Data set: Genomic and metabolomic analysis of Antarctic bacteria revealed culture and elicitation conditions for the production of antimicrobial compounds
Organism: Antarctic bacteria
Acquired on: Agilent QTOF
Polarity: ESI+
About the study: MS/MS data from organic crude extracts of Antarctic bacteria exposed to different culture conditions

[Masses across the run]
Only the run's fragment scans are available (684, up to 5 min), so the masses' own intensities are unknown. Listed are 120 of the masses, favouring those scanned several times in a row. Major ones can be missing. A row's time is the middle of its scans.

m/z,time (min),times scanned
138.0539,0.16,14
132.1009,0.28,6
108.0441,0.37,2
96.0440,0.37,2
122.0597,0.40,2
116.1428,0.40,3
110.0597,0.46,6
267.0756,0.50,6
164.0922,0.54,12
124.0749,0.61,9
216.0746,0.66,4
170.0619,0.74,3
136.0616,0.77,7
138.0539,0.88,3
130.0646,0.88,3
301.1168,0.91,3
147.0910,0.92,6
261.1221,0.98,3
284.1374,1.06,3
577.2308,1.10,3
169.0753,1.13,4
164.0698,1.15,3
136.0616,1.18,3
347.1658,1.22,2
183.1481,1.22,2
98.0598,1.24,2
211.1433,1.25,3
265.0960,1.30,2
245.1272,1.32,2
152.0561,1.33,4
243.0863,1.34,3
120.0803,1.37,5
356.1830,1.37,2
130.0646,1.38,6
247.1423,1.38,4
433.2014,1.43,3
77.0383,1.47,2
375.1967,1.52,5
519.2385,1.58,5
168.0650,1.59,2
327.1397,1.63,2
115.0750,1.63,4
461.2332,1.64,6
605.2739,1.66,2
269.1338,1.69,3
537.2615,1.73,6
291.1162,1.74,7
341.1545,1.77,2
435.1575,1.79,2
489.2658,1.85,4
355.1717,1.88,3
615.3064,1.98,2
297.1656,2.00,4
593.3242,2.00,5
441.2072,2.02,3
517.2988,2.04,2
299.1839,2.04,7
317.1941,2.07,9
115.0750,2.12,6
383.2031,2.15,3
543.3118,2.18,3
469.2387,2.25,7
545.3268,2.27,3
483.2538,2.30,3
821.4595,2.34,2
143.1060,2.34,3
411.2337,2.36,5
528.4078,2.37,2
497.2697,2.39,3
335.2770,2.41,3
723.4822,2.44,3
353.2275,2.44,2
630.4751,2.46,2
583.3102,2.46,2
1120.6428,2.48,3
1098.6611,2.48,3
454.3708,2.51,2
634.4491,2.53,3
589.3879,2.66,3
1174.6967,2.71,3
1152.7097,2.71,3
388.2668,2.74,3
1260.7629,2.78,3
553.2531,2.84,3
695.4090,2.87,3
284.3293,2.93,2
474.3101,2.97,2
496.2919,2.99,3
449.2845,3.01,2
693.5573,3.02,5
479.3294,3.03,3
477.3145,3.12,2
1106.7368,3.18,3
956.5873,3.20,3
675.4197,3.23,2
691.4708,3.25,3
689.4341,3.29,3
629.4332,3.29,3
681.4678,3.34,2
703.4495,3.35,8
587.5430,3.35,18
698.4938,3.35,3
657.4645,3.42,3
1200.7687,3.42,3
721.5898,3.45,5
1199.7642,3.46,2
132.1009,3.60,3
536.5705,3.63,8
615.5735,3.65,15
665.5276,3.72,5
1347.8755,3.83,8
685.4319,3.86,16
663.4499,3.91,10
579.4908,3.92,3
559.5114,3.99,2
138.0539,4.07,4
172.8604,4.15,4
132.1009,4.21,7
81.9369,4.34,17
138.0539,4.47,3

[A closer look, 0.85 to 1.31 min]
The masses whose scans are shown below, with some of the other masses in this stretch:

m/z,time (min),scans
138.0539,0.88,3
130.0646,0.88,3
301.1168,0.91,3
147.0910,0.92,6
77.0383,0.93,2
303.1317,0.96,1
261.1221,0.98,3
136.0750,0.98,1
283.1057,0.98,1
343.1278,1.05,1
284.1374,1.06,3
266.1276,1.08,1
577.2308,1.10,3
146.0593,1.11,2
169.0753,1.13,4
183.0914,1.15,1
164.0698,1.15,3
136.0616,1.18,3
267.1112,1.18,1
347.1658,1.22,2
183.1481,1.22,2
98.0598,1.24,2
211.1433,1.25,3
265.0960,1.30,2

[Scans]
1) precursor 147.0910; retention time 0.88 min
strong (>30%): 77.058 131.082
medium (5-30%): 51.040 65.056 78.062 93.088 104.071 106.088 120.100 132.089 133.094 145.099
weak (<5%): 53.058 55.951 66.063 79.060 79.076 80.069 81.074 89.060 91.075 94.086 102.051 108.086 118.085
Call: Tentative composition C9H11N2+. This scan alone may not settle the call. Much of the strong signal is not assigned to this ion.

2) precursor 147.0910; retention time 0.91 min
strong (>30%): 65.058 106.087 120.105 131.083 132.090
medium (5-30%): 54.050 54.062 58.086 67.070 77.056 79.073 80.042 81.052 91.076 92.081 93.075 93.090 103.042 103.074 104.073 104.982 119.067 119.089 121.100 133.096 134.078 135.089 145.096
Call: Tentative composition C9H11N2+. This scan alone may not settle the call.

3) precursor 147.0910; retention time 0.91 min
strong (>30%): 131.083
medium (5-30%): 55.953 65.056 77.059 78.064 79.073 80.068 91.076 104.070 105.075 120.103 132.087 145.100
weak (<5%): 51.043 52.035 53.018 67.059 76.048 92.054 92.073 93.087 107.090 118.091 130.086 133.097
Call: Tentative composition C9H11N2+. This scan alone may not settle the call. Much of the strong signal is not assigned to this ion.

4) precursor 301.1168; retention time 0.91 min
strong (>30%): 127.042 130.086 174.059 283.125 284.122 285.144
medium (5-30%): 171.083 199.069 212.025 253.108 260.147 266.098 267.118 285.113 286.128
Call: Tentative composition C16H17N2O4+. This scan alone may not settle the call.

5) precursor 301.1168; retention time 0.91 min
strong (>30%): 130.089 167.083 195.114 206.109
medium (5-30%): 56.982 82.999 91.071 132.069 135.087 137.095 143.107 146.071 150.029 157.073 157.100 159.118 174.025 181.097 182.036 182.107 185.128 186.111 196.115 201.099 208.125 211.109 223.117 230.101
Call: Tentative composition C16H17N2O4+. This scan alone may not settle the call.

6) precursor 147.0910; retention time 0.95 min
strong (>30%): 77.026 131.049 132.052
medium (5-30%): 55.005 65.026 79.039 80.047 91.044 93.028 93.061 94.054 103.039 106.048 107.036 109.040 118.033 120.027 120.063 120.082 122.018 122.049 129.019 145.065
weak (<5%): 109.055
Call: Tentative composition C9H11N2+. This scan alone may not settle the call.

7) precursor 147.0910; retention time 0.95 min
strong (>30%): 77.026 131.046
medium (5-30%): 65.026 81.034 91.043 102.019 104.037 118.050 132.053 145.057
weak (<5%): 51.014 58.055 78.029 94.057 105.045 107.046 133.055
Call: Tentative composition C9H11N2+. Much of the strong signal is not assigned to this ion.

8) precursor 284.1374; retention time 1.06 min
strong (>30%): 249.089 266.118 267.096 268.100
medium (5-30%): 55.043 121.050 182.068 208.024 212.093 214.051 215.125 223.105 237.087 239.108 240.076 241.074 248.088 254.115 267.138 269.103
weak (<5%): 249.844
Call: Tentative composition C16H18N3O2+. This scan alone may not settle the call.

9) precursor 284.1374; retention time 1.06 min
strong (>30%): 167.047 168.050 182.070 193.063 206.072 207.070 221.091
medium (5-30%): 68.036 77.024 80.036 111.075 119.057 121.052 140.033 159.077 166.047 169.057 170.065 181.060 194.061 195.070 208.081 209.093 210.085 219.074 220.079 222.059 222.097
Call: Tentative composition C16H18N3O2+. This scan alone may not settle the call. Much of the strong signal is not assigned to this ion.

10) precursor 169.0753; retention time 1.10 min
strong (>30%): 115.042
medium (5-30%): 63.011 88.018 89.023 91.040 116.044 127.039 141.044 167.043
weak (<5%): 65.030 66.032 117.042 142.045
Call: C11H9N2+; most likely C11H8N2 as [M+H]+. No structure assigned. Estimated probability 0.96.
Annotated peaks:
  66.032 C4H4N+ loss of C7H5N
  141.044 C9H5N2+ loss of C2H4
Ranked candidates for C11H8N2 [M+H]+:
  0.38 Norharman, c1ccc2c(c1)[nH]c1cnccc12
  0.05 5-Carboline, c1ccc2c(c1)[nH]c1ccncc12
  0.04 Carboline, c1ccc2c(c1)[nH]c1ncccc12
  0.03 N#CC1C2=CC=NC2=CC2=CCC21
  0.50 something else

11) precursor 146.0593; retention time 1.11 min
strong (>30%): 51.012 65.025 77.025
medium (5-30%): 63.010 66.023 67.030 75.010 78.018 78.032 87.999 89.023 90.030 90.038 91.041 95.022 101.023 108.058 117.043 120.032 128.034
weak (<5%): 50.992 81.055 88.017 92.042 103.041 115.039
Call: Tentative composition C9H8NO+. Estimated probability 0.52.
Annotated peaks:
  78.032 C5H4N+ loss of C4H4O

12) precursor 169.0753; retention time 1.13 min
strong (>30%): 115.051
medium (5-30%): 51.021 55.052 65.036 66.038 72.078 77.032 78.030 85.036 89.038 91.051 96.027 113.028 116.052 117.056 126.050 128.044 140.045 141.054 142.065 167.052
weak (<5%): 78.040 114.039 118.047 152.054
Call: C11H9N2+; most likely C11H8N2 as [M+H]+. No structure assigned. Much of the strong signal is not assigned to this ion.

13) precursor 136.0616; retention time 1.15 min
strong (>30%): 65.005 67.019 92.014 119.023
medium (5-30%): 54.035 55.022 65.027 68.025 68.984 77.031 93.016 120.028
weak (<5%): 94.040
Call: Composition C5H6N5+; not identified further. This scan alone may not settle the call. Much of the strong signal is not assigned to this ion.

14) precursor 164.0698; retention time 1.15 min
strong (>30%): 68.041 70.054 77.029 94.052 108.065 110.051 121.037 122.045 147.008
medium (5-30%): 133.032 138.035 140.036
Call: Tentative composition C9H10NO2+. This scan alone may not settle the call.

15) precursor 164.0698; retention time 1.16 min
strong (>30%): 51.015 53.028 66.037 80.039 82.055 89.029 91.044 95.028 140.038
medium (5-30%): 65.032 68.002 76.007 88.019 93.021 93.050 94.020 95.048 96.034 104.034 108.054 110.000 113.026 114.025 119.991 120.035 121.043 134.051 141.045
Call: Tentative composition C9H10NO2+. This scan alone may not settle the call. Much of the strong signal is not assigned to this ion.

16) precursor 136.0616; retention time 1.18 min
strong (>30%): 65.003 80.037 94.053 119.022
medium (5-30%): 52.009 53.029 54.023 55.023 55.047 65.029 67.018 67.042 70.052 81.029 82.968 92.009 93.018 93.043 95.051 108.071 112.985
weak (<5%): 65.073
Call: Composition C5H6N5+; not identified further. This scan alone may not settle the call. Much of the strong signal is not assigned to this ion.

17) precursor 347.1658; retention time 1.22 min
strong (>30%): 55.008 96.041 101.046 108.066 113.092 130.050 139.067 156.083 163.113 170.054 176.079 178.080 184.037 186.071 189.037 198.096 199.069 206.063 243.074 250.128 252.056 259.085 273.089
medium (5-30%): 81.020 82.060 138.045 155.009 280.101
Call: Small ions: 170.054 C6H8N3O3+.

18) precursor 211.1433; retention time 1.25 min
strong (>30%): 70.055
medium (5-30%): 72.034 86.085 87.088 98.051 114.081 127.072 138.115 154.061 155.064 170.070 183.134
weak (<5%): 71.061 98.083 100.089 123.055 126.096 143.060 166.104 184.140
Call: Tentative composition C11H19N2O2+. This scan alone may not settle the call. Much of the strong signal is not assigned to this ion.

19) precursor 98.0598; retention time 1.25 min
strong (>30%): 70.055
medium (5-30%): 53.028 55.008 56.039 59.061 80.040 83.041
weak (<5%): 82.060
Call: Tentative composition C5H8NO+. This scan alone may not settle the call. Much of the strong signal is not assigned to this ion.

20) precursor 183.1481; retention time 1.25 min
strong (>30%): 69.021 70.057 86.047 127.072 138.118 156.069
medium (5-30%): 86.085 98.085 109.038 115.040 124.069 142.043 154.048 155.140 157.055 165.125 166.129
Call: Composition C10H19N2O+; not identified further. This scan alone may not settle the call.

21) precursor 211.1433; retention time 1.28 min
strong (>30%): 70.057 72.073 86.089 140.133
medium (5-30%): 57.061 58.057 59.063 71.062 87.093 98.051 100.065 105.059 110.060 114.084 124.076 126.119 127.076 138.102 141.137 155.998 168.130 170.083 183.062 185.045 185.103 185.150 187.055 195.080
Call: Composition C11H19N2O2+; not identified further. This scan alone may not settle the call. Much of the strong signal is not assigned to this ion.

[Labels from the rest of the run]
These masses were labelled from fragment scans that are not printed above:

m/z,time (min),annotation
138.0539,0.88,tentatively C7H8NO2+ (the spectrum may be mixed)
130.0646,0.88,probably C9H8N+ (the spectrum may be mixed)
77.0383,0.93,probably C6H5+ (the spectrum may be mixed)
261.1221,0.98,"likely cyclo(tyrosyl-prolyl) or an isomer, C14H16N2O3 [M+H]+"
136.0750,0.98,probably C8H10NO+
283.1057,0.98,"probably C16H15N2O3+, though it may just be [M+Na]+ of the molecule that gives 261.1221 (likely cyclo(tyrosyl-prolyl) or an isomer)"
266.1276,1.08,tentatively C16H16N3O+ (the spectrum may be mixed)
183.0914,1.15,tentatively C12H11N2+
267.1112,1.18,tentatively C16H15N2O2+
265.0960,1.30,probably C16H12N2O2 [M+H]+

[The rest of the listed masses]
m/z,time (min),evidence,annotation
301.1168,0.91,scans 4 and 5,tentatively C16H17N2O4+
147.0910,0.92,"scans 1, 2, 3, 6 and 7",tentatively C9H11N2+ (the spectrum may be mixed)
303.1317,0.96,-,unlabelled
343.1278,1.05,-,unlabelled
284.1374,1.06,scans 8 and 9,tentatively C16H18N3O2+
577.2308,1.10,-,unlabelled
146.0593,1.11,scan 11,tentatively C9H8NO+
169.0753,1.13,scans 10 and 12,probably C11H8N2 [M+H]+
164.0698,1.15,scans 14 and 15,tentatively C9H10NO2+
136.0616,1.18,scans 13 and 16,probably C5H6N5+ (the spectrum may be mixed)
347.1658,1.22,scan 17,unlabelled
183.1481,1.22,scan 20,probably C10H19N2O+
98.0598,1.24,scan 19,tentatively C5H8NO+ (the spectrum may be mixed)
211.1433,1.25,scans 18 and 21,tentatively C11H19N2O2+ (the spectrum may be mixed)